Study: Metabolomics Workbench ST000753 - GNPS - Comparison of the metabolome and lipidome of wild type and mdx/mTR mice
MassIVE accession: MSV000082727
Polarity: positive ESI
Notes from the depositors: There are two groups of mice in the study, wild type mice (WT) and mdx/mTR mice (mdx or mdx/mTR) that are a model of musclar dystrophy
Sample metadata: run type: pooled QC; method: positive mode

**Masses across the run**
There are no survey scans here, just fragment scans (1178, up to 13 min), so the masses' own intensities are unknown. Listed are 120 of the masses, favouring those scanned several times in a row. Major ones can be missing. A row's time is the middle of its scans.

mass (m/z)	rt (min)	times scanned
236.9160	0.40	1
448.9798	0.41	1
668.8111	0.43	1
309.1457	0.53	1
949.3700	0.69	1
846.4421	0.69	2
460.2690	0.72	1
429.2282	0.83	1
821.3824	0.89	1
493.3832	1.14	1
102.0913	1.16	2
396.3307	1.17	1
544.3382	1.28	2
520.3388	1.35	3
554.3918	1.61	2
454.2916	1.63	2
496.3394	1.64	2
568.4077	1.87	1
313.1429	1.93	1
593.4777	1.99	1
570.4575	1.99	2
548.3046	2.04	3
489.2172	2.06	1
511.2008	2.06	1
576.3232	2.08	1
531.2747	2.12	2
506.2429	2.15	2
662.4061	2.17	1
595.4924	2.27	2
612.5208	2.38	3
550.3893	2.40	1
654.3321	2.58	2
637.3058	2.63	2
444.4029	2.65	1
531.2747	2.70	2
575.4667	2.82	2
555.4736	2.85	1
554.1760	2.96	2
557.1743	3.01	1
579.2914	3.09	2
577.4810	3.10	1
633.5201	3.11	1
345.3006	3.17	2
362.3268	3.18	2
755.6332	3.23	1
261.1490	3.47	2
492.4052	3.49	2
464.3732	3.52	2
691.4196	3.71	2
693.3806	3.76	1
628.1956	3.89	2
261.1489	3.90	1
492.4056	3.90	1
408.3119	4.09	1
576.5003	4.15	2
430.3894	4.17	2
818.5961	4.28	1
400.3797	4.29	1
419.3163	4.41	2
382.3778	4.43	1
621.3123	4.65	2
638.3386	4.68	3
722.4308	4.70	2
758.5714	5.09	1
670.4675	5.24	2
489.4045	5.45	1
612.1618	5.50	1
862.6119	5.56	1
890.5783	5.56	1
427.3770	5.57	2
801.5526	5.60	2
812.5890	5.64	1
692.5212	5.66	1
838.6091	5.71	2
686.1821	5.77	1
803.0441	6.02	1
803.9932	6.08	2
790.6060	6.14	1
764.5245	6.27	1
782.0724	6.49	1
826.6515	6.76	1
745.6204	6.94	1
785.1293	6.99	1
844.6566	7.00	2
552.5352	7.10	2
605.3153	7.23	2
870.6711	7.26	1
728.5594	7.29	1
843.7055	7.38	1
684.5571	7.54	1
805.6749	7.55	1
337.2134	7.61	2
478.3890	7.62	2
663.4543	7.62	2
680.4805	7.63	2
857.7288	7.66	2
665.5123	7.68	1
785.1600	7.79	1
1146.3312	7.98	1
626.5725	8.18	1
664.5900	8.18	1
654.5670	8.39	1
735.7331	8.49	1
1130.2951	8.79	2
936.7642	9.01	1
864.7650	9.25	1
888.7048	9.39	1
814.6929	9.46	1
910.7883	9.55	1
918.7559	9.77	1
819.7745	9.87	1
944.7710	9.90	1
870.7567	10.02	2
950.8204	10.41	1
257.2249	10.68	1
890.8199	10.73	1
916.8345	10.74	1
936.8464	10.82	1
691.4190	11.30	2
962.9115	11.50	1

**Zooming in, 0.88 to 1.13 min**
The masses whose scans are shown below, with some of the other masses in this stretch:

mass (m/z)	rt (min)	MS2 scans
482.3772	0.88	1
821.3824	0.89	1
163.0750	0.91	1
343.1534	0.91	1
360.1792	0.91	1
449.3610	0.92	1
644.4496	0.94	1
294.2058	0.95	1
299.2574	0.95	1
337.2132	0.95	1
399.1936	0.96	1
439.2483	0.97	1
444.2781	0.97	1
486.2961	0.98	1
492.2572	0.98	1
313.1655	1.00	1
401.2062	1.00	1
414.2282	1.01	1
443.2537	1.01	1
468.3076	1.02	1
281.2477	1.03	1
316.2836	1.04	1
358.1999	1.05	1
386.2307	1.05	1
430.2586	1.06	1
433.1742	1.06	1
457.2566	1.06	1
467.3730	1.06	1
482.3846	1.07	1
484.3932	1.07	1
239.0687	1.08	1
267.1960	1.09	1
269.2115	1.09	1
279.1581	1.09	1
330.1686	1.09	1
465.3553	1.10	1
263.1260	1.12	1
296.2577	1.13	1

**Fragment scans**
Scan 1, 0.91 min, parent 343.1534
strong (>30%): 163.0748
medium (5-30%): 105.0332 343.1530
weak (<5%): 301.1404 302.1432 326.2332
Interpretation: [M+H]+ of C20H22O5; best candidate, uncertain: Di(propylene glycol) dibenzoate, CC(COCC(C)OC(=O)c1ccccc1)OC(=O)c1ccccc1. Likely class: Benzene and substituted derivatives.
Structure candidates for C20H22O5 [M+H]+, most likely first: Di(propylene glycol) dibenzoate, CC(COCC(C)OC(=O)c1ccccc1)OC(=O)c1ccccc1, p=0.69; 2-(2-benzoyloxypropoxy)propyl benzoate, CC(COC(=O)c1ccccc1)OCC(C)OC(=O)c1ccccc1, p=0.09; 3-(3-benzoyloxypropoxy)propyl benzoate, O=C(OCCCOCCCOC(=O)c1ccccc1)c1ccccc1, p=0.08; 2-(1-benzoyloxypropan-2-yloxy)propyl benzoate, CC(COC(=O)c1ccccc1)OC(C)COC(=O)c1ccccc1, p=0.08; none of these, p=0.06
Assigned peaks: 105.0332: C7H5O+; 163.0748: C10H11O2+; 343.1530: C20H23O5+ (precursor)

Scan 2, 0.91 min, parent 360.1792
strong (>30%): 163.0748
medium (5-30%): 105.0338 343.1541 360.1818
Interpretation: Comes out with scan 1, and the two masses fit one molecule, C20H22O5, as [M+H]+ there and [M+NH4]+ here. [M+NH4]+ of C20H22O5; a weak lead is Di(propylene glycol) dibenzoate, CC(COCC(C)OC(=O)c1ccccc1)OC(=O)c1ccccc1 or something close to it.
Structure candidates for C20H22O5 [M+NH4]+, most likely first: Di(propylene glycol) dibenzoate, CC(COCC(C)OC(=O)c1ccccc1)OC(=O)c1ccccc1, p=0.40; 3-(3-benzoyloxypropoxy)propyl benzoate, O=C(OCCCOCCCOC(=O)c1ccccc1)c1ccccc1, p=0.08; 2-(2-benzoyloxypropoxy)propyl benzoate, CC(COC(=O)c1ccccc1)OCC(C)OC(=O)c1ccccc1, p=0.04; 2-(1-benzoyloxypropan-2-yloxy)propyl benzoate, CC(COC(=O)c1ccccc1)OC(C)COC(=O)c1ccccc1, p=0.03; none of these, p=0.45
Assigned peaks: 105.0338: C7H5O+; 163.0748: C10H11O2+; 343.1541: C20H23O5+ (loss of NH3); 360.1818: C20H26NO5+ (precursor)

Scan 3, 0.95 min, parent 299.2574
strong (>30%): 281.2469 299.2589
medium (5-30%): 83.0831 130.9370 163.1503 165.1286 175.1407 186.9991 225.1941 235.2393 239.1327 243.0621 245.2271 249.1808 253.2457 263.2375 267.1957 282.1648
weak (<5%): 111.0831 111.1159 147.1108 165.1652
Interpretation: Precursor loses H2O to 281.2469. Formula candidates: C18H35O3+, score 0.90. Under C18H35O3+: peaks explained: 281.2469 C18H33O2+, 263.2375 C18H31O+, 245.2271 C18H29+, 111.1159 C8H15+. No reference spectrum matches.

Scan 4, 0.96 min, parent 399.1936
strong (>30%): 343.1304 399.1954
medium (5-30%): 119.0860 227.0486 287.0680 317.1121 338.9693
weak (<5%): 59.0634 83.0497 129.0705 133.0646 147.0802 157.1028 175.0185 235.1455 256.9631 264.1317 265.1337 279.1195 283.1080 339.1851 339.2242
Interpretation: Precursor loses C4H8 to 343.1304. Small ions: 119.0860 C9H11+. No formula scored well. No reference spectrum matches.

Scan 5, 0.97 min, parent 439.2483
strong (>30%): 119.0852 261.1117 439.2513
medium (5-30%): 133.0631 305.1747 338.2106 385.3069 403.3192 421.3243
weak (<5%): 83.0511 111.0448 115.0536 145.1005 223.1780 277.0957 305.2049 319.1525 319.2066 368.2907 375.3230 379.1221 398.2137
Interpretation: Small ions: 119.0852 C9H11+, 111.0448 C6H7O2+. No formula scored well. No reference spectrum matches.

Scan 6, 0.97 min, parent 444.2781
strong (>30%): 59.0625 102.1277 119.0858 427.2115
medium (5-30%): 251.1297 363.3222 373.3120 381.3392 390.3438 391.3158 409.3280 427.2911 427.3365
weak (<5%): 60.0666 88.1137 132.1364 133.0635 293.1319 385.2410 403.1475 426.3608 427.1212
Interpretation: Small ions: 119.0858 C9H11+, 102.1277 C6H16N+. No formula scored well. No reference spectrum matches.

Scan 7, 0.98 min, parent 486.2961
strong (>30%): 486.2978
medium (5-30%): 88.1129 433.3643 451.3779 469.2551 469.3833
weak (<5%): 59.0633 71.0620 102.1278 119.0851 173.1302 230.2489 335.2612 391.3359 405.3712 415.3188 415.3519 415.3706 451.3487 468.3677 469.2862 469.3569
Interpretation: Small ions: 119.0851 C9H11+, 102.1278 C6H16N+, 88.1129 C5H14N+. No formula scored well. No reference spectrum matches.

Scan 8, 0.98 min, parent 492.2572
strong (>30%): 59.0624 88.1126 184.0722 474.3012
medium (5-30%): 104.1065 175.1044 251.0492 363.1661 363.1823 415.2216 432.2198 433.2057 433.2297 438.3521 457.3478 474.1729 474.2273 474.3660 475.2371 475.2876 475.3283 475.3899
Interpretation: Small ions: 104.1065 C5H14NO+, 88.1126 C5H14N+. Commonly read as 104.1065 (choline), though other structures fit. No formula scored well. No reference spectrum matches.

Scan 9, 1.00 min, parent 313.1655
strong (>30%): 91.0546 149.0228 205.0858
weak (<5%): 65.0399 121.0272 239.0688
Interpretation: Small ions: 91.0546 C7H7+. Commonly read as 91.0546 (benzyl or tropylium), though other structures fit. Formula candidates: C17H21N4O2+, score 0.74. Top candidate: [M+H]+ of C17H20N4O2. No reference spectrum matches.

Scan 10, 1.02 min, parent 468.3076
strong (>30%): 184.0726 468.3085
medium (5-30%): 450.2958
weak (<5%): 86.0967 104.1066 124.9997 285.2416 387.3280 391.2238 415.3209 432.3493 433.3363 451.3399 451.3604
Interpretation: lysophosphatidylcholine; LPC 14:0; C22H46NO7P; [M+H]+. Branching and the place of the chain on the backbone are not determined.
Assigned peaks: 104.1066: C5H14NO+; 124.9997: C2H6O4P+; 184.0726: C5H15NO4P+; 285.2416: C17H33O3+; 450.2958: C22H45NO6P+ (loss of H2O); 468.3085: C22H47NO7P+ (precursor)

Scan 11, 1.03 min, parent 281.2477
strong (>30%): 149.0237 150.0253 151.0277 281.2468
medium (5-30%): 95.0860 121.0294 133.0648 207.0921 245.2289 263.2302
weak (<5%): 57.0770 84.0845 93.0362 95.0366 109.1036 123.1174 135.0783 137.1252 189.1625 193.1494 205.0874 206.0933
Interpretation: Ion formula probably C18H33O2+. This ion alone may not settle the call. Some main peaks are unassigned, so the spectrum may be mixed.

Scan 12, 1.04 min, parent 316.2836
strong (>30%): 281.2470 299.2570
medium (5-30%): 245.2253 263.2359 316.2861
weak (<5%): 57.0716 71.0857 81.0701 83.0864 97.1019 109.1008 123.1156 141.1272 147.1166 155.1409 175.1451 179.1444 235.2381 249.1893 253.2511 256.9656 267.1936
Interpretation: Ion C18H38NO3+, likely [M+NH4]+ of C18H34O3; structure open. Likely class: Fatty Acyls.
Structure candidates for C18H34O3 [M+NH4]+, most likely first: 10-Oxooctadecanoic acid, CCCCCCCCC(=O)CCCCCCCCC(=O)O, p=0.19; FA 18:1+1O, CCCCCCCCC1OC1CCCCCCCC(=O)O, p=0.13; 9-Oxooctadecanoic acid, CCCCCCCCCC(=O)CCCCCCCC(=O)O, p=0.10; 8-oxo-octadecanoic acid, CCCCCCCCCCC(=O)CCCCCCC(=O)O, p=0.03; 12-Oxooctadecanoic acid, CCCCCCC(=O)CCCCCCCCCCC(=O)O, p=0.03; none of these, p=0.52
Assigned peaks: 245.2253: C18H29+; 253.2511: C17H33O+ (loss of CH5NO2); 263.2359: C18H31O+ (loss of 2 H2O + NH3); 281.2470: C18H33O2+ (loss of H2O + NH3); 299.2570: C18H35O3+ (loss of NH3); 316.2861: C18H38NO3+ (precursor)

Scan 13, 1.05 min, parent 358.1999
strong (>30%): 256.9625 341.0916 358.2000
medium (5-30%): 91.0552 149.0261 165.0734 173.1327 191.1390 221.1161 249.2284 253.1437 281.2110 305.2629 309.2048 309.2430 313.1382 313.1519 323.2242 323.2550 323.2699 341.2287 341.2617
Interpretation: Ion formula probably C21H28NO4+. This spectrum alone may not be enough to confirm it. Some main peaks are unassigned, so the spectrum may be mixed.

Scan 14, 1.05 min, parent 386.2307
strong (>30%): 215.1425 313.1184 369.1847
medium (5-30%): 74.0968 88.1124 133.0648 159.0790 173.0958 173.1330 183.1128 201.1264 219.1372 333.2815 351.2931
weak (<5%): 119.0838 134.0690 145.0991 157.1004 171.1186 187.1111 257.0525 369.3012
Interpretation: Small ions: 173.1330 C13H17+, 88.1124 C5H14N+, 74.0968 C4H12N+. No formula scored well. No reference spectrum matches.

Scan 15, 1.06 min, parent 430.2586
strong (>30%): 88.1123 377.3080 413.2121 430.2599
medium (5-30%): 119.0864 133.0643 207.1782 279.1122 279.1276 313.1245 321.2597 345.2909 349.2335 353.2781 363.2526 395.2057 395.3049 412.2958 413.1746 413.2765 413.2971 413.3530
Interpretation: Small ions: 119.0864 C9H11+, 88.1123 C5H14N+. No formula scored well. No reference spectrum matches.

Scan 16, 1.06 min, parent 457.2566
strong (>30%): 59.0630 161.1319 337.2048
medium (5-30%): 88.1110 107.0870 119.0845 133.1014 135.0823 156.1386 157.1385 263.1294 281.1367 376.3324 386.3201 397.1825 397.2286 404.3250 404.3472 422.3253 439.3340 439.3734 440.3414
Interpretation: Small ions: 161.1319 C12H17+, 156.1386 C9H18NO+, 133.1014 C10H13+, 88.1110 C5H14N+. No formula scored well. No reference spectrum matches.

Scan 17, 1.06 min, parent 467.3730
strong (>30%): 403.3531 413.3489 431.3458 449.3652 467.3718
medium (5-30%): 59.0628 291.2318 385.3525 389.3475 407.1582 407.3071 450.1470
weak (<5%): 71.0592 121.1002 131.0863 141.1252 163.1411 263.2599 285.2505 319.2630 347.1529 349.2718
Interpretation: Ion formula probably C28H51O5+.

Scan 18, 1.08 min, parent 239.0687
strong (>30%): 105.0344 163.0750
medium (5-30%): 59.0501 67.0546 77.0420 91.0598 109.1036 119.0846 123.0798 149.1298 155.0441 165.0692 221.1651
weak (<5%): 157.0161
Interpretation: Small ions: 67.0546 C5H7+, 59.0501 C3H7O+. Formula candidates: C10H12ClN4O+, score 0.09. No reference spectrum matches.

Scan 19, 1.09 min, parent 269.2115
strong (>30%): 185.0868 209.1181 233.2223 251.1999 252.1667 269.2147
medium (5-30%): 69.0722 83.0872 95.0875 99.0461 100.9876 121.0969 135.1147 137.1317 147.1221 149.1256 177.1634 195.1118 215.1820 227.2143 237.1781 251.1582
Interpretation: Precursor loses H2O to 251.1999. Small ions: 137.1317 C10H17+. No formula scored well. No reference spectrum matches.

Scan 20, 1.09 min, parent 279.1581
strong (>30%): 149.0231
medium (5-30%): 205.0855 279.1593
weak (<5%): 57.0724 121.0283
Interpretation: [M+H]+ of C16H22O4; a weak lead is Dibutyl phthalate, CCCCOC(=O)c1ccccc1C(=O)OCCCC or something close to it. Likely class: Benzene and substituted derivatives.
Structure candidates for C16H22O4 [M+H]+, most likely first: Dibutyl phthalate, CCCCOC(=O)c1ccccc1C(=O)OCCCC, p=0.34; Diisobutyl phthalate, CC(C)COC(=O)c1ccccc1C(=O)OCC(C)C, p=0.12; Octyl hydrogen phthalate, CCCCCCCCOC(=O)c1ccccc1C(=O)O, p=0.07; Butyl isobutyl phthalate, CCCCOC(=O)c1ccccc1C(=O)OCC(C)C, p=0.04; 1-O-ethyl 2-O-(2-ethylbutyl) benzene-1,2-dicarboxylate, CCOC(=O)c1ccccc1C(=O)OCC(CC)CC (in silico), p=0.03; none of these, p=0.40
Assigned peaks: 149.0231: C8H5O3+; 205.0855: C12H13O3+ (loss of C4H10O); 279.1593: C16H23O4+ (precursor)

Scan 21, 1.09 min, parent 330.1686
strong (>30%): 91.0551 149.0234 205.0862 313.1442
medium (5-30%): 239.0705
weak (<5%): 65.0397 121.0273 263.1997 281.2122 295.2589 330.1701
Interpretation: [M+NH4]+ of C19H20O4: Benzyl butyl phthalate, CCCCOC(=O)c1ccccc1C(=O)OCc1ccccc1, or an isomer much like it. Likely class: Benzene and substituted derivatives.
Assigned peaks: 91.0551: C7H7+; 149.0234: C8H5O3+; 205.0862: C12H13O3+; 313.1442: C19H21O4+ (loss of NH3); 330.1701: C19H24NO4+ (precursor)

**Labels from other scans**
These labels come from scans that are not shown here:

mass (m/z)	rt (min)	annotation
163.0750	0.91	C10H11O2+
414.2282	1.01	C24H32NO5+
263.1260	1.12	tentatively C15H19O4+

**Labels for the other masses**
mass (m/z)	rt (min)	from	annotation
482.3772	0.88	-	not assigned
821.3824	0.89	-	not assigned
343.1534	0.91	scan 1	tentatively Di(propylene glycol) dibenzoate, C20H22O5 [M+H]+, usually a lab contaminant
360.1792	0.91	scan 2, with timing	probably [M+NH4]+ of the molecule that gives 343.1534 (tentatively Di(propylene glycol) dibenzoate), usually a lab contaminant
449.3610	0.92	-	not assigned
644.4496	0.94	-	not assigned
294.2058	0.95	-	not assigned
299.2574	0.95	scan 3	not assigned
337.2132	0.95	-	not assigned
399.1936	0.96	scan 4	not assigned
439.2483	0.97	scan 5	not assigned
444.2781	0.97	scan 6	not assigned
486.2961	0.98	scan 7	not assigned
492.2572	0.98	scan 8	not assigned
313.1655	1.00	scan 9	not assigned
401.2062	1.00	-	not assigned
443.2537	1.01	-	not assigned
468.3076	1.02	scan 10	LPC 14:0, C22H46NO7P [M+H]+
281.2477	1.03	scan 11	tentatively C18H33O2+ (the spectrum may be mixed)
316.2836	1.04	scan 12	probably C18H34O3 [M+NH4]+
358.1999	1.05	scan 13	tentatively C21H28NO4+ (the spectrum may be mixed)
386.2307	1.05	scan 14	not assigned
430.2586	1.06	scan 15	not assigned
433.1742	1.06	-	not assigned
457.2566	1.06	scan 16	not assigned
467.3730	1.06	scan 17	tentatively C28H51O5+
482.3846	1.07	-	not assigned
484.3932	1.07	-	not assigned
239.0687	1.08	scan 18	not assigned
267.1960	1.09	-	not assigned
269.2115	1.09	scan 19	not assigned
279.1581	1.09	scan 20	tentatively Dibutyl phthalate or an isomer, C16H22O4 [M+H]+, usually a lab contaminant
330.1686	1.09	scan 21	Benzyl butyl phthalate or an isomer, C19H20O4 [M+NH4]+, usually a lab contaminant
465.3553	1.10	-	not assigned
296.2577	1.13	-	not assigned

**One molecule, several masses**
- At 0.91 min, 2 masses probably come from one molecule, tentatively Di(propylene glycol) dibenzoate (C20H22O5), usually a lab contaminant: 343.1534 [M+H]+ and 360.1792 [M+NH4]+.